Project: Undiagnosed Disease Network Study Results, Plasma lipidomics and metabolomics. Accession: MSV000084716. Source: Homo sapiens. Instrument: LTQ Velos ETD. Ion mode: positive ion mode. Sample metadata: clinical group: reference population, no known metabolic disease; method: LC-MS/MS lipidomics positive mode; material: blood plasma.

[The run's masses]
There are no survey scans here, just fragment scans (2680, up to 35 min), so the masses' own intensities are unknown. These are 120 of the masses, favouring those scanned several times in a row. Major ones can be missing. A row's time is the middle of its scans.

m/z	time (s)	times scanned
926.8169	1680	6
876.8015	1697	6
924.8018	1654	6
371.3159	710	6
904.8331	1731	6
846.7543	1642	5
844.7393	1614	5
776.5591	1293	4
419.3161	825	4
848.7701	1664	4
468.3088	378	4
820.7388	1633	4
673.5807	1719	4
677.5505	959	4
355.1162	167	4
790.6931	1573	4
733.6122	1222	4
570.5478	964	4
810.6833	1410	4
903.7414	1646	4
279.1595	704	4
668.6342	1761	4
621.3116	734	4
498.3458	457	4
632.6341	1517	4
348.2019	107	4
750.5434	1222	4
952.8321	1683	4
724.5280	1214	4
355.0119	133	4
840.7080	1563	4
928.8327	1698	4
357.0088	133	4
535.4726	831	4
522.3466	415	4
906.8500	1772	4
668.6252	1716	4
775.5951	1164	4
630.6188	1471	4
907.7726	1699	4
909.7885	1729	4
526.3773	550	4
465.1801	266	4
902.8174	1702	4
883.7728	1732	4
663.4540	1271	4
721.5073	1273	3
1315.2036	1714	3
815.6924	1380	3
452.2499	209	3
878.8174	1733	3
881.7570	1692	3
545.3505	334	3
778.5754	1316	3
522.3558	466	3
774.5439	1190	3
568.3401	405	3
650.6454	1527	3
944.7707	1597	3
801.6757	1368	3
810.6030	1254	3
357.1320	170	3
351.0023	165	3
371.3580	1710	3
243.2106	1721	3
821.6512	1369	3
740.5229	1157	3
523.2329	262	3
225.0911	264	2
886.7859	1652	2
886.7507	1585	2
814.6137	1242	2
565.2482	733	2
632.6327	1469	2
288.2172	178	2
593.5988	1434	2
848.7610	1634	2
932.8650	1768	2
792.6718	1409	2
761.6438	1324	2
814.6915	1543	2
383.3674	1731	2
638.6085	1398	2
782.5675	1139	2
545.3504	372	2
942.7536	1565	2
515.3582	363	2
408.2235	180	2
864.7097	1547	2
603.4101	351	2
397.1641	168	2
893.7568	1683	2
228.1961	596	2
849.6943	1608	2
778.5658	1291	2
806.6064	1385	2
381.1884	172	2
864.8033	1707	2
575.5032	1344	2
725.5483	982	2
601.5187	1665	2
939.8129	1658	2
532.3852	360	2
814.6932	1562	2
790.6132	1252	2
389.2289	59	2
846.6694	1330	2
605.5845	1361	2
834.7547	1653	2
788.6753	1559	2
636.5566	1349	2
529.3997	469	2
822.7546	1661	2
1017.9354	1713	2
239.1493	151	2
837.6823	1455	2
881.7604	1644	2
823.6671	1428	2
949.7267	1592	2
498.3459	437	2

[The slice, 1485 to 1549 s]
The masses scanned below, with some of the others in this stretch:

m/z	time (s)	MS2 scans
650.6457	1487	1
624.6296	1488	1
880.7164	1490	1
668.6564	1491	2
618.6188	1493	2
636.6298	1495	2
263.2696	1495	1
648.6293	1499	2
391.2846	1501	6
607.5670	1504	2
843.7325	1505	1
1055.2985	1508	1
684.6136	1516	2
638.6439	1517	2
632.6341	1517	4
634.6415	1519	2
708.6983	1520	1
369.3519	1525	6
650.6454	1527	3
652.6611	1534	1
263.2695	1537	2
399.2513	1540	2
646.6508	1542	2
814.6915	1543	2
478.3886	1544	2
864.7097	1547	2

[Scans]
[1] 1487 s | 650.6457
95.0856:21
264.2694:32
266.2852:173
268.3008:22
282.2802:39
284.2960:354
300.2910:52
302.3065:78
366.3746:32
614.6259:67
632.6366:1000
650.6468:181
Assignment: Tentatively the lipid Cer 42:1;O2 (C42H83NO3, [M+H]+).
Peaks: 266.2852 C18H36N+ | 284.2960 C18H38NO+ | 300.2910 C18H38NO2+ | 302.3065 C18H40NO2+ | 614.6259 C42H80NO+ loss of 2 H2O | 632.6366 C42H82NO2+ loss of H2O | 650.6468 C42H84NO3+ (precursor)

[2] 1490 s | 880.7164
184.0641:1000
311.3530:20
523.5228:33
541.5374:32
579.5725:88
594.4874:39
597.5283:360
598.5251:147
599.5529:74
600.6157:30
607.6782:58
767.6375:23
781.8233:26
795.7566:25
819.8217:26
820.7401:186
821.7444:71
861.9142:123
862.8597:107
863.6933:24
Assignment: Composition C52H99NO7P+; not identified further. This scan alone may not settle the call.
Peaks: 579.5725 C38H75O3+ | 599.5529 C37H76O3P+ | 607.6782 C42H87O+

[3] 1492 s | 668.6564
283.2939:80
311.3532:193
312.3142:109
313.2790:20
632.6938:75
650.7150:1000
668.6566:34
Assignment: Composition C42H86NO4+; not identified further. This scan alone may not settle the call. Much of the strong signal is not assigned to this ion.

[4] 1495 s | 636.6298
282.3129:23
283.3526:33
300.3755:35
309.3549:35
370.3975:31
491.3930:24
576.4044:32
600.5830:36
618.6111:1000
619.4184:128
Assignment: Tentative composition C41H82NO3+.

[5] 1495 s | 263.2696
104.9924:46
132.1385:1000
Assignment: Tentative composition C14H35N2O2+.
Peaks: 132.1385 C7H18NO+

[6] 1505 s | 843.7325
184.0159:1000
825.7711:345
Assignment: Probably SM 44:1;O2, C49H100N2O6P, as [M]+.
Peaks: 184.0159 C7H7NO3P+

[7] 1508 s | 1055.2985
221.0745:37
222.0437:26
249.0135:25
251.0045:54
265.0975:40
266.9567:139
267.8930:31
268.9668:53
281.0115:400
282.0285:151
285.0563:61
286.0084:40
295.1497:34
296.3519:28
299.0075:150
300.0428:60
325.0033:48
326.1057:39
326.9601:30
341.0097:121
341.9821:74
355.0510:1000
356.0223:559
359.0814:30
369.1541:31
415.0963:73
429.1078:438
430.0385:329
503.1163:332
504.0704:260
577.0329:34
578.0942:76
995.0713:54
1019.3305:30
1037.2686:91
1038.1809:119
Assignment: Likely siloxane background ion. This scan alone may not settle the call.

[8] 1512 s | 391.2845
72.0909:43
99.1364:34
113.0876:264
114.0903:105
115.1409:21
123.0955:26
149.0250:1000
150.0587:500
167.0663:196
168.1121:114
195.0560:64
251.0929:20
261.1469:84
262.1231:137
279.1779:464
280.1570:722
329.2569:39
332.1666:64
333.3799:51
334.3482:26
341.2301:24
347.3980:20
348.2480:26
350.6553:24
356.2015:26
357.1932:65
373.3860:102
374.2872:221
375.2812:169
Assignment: Tentative composition C24H39O4+. Much of the strong signal is not assigned to this ion.

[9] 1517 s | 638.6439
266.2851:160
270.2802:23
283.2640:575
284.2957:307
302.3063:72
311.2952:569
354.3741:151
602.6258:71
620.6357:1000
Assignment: Probably Cer 41:0;O2, C41H83NO3, as [M+H]+.
Peaks: 266.2851 C18H36N+ | 283.2640 C18H35O2+ | 284.2957 C18H38NO+ | 302.3063 C18H40NO2+ | 311.2952 C20H39O2+ | 354.3741 C23H48NO+ | 602.6258 C41H80NO+ loss of 2 H2O | 620.6357 C41H82NO2+ loss of H2O

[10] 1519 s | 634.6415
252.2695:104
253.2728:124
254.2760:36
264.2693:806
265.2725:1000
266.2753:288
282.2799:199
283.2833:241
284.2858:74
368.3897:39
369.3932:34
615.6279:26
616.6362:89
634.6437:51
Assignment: Tentative composition C42H82NO2+. What was isolated is the M+2 isotope of that ion.

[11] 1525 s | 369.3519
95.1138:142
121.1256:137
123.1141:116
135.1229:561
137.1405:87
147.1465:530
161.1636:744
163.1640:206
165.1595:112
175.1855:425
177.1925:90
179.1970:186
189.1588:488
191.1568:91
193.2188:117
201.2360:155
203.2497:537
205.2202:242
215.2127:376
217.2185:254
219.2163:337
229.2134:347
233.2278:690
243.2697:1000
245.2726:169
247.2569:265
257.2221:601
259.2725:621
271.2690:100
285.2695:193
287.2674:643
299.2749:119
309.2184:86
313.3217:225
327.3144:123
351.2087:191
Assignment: Tentative composition C27H45+. This scan alone may not settle the call. Much of the strong signal is not assigned to this ion.

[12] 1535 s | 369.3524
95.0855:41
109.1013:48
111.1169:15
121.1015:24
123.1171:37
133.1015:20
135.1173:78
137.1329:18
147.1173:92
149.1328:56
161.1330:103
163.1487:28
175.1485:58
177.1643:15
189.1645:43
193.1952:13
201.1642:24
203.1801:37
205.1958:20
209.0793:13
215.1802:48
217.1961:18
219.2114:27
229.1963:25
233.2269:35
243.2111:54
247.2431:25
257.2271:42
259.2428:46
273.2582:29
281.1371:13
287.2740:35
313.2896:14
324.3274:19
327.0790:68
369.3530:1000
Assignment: Composition C27H45+; not identified further. Likely class: Steroids and steroid derivatives.
Peaks: 95.0855 C7H11+ | 109.1013 C8H13+ | 111.1169 C8H15+ | 121.1015 C9H13+ | 123.1171 C9H15+ | 133.1015 C10H13+ | 135.1173 C10H15+ | 137.1329 C10H17+ | 147.1173 C11H15+ | 149.1328 C11H17+ | 161.1330 C12H17+ | 163.1487 C12H19+ | 175.1485 C13H19+ | 177.1643 C13H21+ | 189.1645 C14H21+ | 193.1952 C14H25+ | 201.1642 C15H21+ | 203.1801 C15H23+ | 205.1958 C15H25+ | 215.1802 C16H23+ | 217.1961 C16H25+ | 219.2114 C16H27+ | 229.1963 C17H25+ | 233.2269 C17H29+ | 243.2111 C18H27+ | 247.2431 C18H31+ | 257.2271 C19H29+ | 259.2428 C19H31+ | 273.2582 C20H33+ loss of C7H12 | 287.2740 C21H35+ loss of C6H10 | 313.2896 C23H37+ loss of C4H8 | 369.3530 C27H45+ (precursor)

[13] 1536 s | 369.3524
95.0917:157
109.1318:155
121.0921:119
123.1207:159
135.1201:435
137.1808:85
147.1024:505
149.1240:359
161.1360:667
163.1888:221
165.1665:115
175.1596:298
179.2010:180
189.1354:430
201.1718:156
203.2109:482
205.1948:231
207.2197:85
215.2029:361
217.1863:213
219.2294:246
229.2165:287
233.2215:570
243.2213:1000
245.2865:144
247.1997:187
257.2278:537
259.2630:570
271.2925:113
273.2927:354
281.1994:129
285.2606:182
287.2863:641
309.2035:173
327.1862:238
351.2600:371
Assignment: Tentative composition C27H45+. This scan alone may not settle the call. Much of the strong signal is not assigned to this ion.

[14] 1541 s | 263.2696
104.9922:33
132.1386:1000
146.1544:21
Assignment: Tentative composition C14H35N2O2+.
Peaks: 132.1386 C7H18NO+

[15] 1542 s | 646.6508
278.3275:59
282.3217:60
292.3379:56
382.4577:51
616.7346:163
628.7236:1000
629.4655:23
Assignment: Likely inorganic or metal-containing ion.

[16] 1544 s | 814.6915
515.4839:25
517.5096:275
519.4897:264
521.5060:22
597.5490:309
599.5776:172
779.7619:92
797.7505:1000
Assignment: Composition C51H92NO6+; not identified further. This scan alone may not settle the call.

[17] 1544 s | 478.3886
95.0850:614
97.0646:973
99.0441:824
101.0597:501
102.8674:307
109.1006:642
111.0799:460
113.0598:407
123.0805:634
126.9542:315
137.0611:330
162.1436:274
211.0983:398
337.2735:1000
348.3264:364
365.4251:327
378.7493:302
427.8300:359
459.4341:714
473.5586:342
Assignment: Tentative composition C29H52NO4+.
Peaks: 95.0850 C7H11+ | 97.0646 C6H9O+ | 99.0441 C5H7O2+ | 101.0597 C5H9O2+ | 109.1006 C8H13+ | 111.0799 C7H11O+ | 113.0598 C6H9O2+ | 123.0805 C8H11O+ | 337.2735 C21H37O3+ | 348.3264 C23H42NO+

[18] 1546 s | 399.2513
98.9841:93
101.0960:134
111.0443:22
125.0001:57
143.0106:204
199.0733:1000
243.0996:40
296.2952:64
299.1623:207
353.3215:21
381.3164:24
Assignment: Tentative: Tri(butoxyethyl)phosphate (C18H39O7P, [M+H]+), CCCCOCCOP(=O)(OCCOCCCC)OCCOCCCC, or a close isomer. Belongs to Organic acids and derivatives / Organic phosphoric acids and derivatives.
Peaks: 98.9841 H4O4P+ | 101.0960 C6H13O+ | 125.0001 C2H6O4P+ | 143.0106 C2H8O5P+ | 199.0733 C6H16O5P+ | 243.0996 C8H20O6P+ | 299.1623 C12H28O6P+

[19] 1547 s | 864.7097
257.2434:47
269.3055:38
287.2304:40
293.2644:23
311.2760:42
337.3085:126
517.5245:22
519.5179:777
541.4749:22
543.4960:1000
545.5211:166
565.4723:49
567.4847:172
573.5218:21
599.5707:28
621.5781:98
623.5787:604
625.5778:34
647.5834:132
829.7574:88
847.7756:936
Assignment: Tentative composition C55H94NO6+.

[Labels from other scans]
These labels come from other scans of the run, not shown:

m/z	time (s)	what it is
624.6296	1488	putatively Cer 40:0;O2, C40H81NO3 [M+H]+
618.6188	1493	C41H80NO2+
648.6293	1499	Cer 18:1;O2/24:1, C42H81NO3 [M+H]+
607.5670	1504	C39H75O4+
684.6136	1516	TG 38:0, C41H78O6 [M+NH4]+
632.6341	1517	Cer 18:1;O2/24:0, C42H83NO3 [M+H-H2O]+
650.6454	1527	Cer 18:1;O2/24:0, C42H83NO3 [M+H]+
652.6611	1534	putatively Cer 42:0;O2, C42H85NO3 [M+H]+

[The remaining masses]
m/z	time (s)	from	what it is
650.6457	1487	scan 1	tentatively Cer 42:1;O2, C42H83NO3 [M+H]+
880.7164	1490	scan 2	probably C52H99NO7P+
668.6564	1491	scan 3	probably C42H86NO4+ (the spectrum may be mixed)
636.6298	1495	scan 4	tentatively C41H82NO3+
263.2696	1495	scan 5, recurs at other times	tentatively C14H35N2O2+ (perhaps background, or a peak's tail)
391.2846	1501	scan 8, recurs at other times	tentatively C24H39O4+ (the spectrum may be mixed) (perhaps background, or a peak's tail)
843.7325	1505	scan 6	likely SM 44:1;O2, C49H100N2O6P [M]+
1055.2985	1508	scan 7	probably a siloxane background ion
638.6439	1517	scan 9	likely Cer 41:0;O2, C41H83NO3 [M+H]+
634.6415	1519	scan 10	perhaps an isotope peak of C42H82NO2+
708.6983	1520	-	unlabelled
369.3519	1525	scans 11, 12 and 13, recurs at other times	tentatively C27H45+ (the spectrum may be mixed) (perhaps background, or a peak's tail)
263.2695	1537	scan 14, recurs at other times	tentatively C14H35N2O2+ (perhaps background, or a peak's tail)
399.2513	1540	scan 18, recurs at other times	tentatively Tri(butoxyethyl)phosphate or an isomer, C18H39O7P [M+H]+, usually a lab contaminant (perhaps background, or a peak's tail)
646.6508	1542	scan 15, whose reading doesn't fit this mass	unlabelled
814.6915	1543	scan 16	probably C51H92NO6+
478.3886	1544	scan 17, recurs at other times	tentatively C29H52NO4+ (perhaps background, or a peak's tail)
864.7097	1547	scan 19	tentatively C55H94NO6+